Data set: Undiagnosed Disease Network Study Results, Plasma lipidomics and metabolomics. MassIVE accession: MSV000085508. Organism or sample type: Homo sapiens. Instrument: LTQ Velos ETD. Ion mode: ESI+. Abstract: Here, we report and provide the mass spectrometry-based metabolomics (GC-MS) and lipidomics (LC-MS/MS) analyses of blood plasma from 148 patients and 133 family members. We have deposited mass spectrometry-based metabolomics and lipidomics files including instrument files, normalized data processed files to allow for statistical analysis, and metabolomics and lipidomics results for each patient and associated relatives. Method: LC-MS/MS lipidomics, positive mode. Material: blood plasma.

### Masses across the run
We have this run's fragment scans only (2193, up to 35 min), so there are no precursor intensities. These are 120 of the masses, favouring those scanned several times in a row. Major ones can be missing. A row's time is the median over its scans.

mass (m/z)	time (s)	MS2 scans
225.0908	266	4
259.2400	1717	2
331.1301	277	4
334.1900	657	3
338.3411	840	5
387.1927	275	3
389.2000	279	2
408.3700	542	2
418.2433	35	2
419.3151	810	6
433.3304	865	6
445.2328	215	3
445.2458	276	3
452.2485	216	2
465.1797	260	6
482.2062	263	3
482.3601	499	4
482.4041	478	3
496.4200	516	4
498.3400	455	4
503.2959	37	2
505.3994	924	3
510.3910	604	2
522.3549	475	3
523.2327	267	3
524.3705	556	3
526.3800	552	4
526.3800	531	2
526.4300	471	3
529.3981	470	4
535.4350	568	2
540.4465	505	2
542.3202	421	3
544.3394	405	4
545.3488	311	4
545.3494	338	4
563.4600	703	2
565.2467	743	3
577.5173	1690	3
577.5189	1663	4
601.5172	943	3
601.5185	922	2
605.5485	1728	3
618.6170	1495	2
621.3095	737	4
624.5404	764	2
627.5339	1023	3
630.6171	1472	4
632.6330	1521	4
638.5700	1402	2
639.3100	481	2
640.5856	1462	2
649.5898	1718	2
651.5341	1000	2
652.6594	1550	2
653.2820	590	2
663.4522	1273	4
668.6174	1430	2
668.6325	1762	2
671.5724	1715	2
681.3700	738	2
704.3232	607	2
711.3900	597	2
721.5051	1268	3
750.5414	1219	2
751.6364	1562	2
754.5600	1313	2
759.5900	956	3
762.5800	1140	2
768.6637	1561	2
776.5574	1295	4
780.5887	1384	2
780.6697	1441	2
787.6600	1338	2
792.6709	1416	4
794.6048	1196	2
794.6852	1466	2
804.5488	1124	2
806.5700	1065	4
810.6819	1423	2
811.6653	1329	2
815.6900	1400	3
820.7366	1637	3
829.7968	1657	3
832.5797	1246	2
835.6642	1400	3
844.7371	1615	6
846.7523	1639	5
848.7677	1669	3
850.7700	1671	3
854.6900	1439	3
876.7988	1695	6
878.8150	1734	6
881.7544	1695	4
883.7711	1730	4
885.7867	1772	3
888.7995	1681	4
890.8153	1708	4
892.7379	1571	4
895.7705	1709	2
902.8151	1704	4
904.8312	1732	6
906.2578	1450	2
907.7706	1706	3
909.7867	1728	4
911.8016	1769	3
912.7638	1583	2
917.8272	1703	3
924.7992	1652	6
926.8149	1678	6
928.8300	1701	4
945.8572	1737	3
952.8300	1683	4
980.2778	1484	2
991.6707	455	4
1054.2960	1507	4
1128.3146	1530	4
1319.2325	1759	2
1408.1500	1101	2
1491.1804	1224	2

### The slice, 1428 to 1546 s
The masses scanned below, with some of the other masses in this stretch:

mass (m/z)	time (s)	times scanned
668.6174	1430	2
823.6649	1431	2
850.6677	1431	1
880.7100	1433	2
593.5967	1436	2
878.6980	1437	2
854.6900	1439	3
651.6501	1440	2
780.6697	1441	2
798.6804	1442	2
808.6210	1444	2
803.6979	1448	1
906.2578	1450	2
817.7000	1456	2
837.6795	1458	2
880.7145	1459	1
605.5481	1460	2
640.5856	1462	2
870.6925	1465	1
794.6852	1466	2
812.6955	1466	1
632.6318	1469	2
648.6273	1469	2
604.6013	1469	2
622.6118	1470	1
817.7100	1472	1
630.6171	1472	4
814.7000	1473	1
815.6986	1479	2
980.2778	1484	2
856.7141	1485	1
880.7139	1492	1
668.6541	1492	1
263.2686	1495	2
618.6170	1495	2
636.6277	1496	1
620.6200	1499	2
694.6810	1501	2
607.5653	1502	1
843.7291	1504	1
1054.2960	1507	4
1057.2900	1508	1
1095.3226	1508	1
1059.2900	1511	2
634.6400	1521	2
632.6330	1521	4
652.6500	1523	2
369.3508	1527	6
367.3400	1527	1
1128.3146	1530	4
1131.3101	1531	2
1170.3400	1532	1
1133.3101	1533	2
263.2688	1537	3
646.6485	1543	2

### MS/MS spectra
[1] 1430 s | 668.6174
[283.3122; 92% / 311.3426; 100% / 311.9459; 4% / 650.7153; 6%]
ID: The ion is C41H82NO5+. This scan alone may not settle the call. Some main peaks are unassigned, so the spectrum may be mixed.

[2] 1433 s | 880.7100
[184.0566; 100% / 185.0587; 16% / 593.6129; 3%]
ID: The ion is C52H99NO7P+. This scan alone may not settle the call.

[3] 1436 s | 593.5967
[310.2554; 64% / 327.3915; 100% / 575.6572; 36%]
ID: Best ion formula, uncertain: C38H77N2O2+. This scan alone may not settle the call.

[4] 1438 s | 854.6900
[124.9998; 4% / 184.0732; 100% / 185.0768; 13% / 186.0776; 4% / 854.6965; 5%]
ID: Likely the lipid PC O-42:4 (C50H94NO7P, [M+H]+). What was isolated is the M+2 isotope of that ion.

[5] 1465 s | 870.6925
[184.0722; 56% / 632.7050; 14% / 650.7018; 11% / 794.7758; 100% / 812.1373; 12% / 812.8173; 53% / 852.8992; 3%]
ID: Fragments are those of a phosphatidylcholine. Mass fits PC 42:2, C50H96NO8P, as [M+H]+.
Assigned peaks: 632.7050 = C44H90N+; 184.0722 = C5H15NO4P+

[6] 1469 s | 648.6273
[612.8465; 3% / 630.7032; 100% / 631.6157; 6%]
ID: The ion is C42H82NO3+. This scan alone may not settle the call. Some main peaks are unassigned, so the spectrum may be mixed.

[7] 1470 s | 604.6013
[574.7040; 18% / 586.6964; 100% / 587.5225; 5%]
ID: The ion is C40H78NO2+. This scan alone may not settle the call. Some main peaks are unassigned, so the spectrum may be mixed.

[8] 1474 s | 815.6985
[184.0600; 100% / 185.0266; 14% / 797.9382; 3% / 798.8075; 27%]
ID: Best ion formula, uncertain: C47H96N2O6P+.

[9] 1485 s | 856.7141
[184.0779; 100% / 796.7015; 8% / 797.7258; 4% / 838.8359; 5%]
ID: The ion is C50H99NO7P+. Some main peaks are unassigned, so the spectrum may be mixed.

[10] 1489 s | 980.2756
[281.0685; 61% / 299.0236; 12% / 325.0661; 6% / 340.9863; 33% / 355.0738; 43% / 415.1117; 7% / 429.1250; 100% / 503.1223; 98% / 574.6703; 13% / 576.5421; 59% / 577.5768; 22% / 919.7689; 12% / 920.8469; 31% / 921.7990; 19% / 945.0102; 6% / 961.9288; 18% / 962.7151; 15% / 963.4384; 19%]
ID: Reads as siloxane background ion. This scan alone may not settle the call.

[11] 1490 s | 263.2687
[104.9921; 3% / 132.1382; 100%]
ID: Best ion formula, uncertain: C14H35N2O2+.
Assigned peaks: 132.1382 = C7H18NO+

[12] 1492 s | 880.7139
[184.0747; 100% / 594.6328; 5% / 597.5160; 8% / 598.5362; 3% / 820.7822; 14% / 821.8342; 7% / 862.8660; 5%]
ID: Likely the lipid PC O-44:4 (C52H98NO7P, [M+H]+). This scan alone may not settle the call.
Assigned peaks: 184.0747 = C12H10NO+

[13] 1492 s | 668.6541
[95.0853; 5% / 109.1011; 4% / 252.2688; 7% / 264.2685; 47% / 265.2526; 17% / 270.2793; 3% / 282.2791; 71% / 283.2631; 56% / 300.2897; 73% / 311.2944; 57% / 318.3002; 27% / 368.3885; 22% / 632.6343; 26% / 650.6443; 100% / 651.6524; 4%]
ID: Likely the lipid Cer 42:0;O3 (C42H85NO4, [M+H]+).
Assigned peaks: 650.6443 = C42H84NO3+; 632.6343 = C42H82NO2+; 368.3885 = C24H50NO+; 318.3002 = C18H40NO3+; 311.2944 = C20H39O2+; 300.2897 = C18H38NO2+; 283.2631 = C18H35O2+; 282.2791 = C18H36NO+; 265.2526 = C18H33O+; 264.2685 = C18H34N+; 252.2688 = C17H34N+; 95.0853 = C7H11+

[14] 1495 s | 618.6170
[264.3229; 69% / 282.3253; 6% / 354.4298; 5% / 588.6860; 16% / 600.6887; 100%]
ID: Reads as inorganic or metal-containing ion. This scan alone may not settle the call.

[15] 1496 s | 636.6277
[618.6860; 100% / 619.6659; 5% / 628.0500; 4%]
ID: Reads as inorganic or metal-containing ion.

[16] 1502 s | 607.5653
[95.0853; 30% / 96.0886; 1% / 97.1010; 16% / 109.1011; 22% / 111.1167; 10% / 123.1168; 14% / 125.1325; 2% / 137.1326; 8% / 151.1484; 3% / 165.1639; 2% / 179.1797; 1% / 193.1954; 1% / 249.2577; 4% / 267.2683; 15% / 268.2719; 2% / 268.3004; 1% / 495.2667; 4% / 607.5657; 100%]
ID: The ion is C39H75O4+.
Assigned peaks: 607.5657 = precursor; 267.2683 = C18H35O+; 249.2577 = C18H33+; 165.1639 = C12H21+; 151.1484 = C11H19+; 137.1326 = C10H17+; 125.1325 = C9H17+; 123.1168 = C9H15+; 111.1167 = C8H15+; 109.1011 = C8H13+; 97.1010 = C7H13+; 95.0853 = C7H11+

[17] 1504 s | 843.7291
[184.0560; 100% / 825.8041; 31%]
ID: Best ion formula, uncertain: C49H100N2O6P+. This scan alone may not settle the call. Some main peaks are unassigned, so the spectrum may be mixed.

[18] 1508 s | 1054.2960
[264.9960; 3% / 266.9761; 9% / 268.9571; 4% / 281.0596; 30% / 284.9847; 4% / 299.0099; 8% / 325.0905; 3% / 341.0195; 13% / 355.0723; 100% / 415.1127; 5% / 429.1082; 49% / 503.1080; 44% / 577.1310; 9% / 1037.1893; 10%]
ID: Reads as siloxane background ion. This scan alone may not settle the call.

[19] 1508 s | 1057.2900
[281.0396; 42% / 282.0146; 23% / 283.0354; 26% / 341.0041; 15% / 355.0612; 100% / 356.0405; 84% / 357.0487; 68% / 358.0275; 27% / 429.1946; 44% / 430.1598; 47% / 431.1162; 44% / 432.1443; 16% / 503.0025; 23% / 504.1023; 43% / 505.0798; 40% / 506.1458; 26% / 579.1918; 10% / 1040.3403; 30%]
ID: Reads as siloxane background ion. This scan alone may not settle the call.

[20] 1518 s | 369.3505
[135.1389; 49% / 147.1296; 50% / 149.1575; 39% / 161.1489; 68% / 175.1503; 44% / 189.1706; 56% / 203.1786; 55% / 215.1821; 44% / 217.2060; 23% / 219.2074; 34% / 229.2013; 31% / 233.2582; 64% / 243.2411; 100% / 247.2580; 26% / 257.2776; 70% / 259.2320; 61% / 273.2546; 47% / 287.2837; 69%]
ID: The ion is C27H45+. This scan alone may not settle the call.

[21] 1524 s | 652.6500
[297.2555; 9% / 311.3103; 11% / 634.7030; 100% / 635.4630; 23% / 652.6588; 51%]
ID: Best ion formula, uncertain: C42H84NO3+. What was isolated is the M+2 isotope of that ion.

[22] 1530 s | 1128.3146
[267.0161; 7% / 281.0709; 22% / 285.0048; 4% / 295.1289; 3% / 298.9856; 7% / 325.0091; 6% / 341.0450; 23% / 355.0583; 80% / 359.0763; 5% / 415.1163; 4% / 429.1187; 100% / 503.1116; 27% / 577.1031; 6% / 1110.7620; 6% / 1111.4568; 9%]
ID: Reads as siloxane background ion. This scan alone may not settle the call.

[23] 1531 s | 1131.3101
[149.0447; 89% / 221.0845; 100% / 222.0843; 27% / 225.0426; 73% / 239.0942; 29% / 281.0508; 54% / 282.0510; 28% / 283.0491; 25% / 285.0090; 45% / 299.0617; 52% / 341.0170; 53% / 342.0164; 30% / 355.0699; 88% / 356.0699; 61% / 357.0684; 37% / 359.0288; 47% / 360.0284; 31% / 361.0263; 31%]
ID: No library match. Formula: undetermined. Small ions: 149.0447 C5H9O5+.

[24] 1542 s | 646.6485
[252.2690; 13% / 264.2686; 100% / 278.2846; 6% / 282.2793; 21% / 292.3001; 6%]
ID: ceramide; Cer 18:1;O2/25:0; C43H85NO3; [M+H-H2O]+.
Assigned peaks: 292.3001 = C20H38N+; 282.2793 = C18H36NO+; 278.2846 = C19H36N+; 264.2686 = C18H34N+; 252.2690 = C17H34N+

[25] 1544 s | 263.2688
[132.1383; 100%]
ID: Best ion formula, uncertain: C14H35N2O2+.
Assigned peaks: 132.1383 = C7H18NO+

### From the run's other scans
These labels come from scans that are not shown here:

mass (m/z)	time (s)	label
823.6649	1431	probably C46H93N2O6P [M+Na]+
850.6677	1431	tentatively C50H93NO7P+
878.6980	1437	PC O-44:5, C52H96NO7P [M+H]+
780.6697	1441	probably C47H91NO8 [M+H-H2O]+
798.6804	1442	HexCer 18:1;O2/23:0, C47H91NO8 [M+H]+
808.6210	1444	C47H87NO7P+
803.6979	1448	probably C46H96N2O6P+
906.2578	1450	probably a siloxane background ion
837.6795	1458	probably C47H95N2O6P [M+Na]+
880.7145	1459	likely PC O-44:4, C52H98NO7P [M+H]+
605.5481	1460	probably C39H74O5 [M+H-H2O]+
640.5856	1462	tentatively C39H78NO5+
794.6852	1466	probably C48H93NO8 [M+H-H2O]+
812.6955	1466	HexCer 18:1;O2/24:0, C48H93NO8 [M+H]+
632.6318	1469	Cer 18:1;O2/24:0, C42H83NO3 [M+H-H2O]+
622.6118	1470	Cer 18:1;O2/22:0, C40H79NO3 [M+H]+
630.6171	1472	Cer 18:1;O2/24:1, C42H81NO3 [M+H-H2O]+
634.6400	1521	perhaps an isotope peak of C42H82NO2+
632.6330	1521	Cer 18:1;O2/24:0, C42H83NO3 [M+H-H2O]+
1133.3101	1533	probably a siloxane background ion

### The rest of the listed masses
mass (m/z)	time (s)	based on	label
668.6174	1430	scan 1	probably C41H82NO5+ (the spectrum may be mixed)
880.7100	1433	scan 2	probably C52H99NO7P+
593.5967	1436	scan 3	tentatively C38H77N2O2+
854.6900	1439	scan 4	perhaps an isotope peak of C50H95NO7P+
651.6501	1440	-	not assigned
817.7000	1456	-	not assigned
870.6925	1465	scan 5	PC 42:2, C50H96NO8P [M+H]+
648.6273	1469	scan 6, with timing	probably [M+H]+ of the molecule that gives 630.6171 (Cer 18:1;O2/24:1)
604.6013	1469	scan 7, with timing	probably [M+H-H2O]+ of the molecule that gives 622.6118 (Cer 18:1;O2/22:0)
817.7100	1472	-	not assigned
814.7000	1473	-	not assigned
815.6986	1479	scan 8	tentatively C47H96N2O6P+
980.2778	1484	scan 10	probably a siloxane background ion
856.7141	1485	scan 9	probably C50H99NO7P+ (the spectrum may be mixed)
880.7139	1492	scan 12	likely PC O-44:4, C52H98NO7P [M+H]+
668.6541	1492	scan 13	likely Cer 42:0;O3, C42H85NO4 [M+H]+
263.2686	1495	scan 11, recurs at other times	tentatively C14H35N2O2+ (perhaps background, or a peak's tail)
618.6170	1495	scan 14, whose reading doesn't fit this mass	not assigned
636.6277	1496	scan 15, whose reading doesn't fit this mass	not assigned
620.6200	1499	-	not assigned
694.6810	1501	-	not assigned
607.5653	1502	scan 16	C39H75O4+
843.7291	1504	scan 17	tentatively C49H100N2O6P+ (the spectrum may be mixed)
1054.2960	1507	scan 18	probably a siloxane background ion
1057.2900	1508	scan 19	probably a siloxane background ion
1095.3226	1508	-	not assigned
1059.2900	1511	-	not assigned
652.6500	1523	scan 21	perhaps an isotope peak of C42H84NO3+
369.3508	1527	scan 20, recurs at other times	probably C27H45+ (perhaps background, or a peak's tail)
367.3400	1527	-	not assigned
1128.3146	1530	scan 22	probably a siloxane background ion
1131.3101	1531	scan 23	not assigned
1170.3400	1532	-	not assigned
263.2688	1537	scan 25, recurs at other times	tentatively C14H35N2O2+ (perhaps background, or a peak's tail)
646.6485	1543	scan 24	Cer 18:1;O2/25:0, C43H85NO3 [M+H-H2O]+

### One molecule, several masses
- At 1470 s, 2 masses probably come from one molecule, Cer 18:1;O2/22:0 (C40H79NO3): 622.6118 [M+H]+ and 604.6013 [M+H-H2O]+.
- At 1472 s, 2 masses probably come from one molecule, Cer 18:1;O2/24:1 (C42H81NO3): 630.6171 [M+H-H2O]+ and 648.6273 [M+H]+.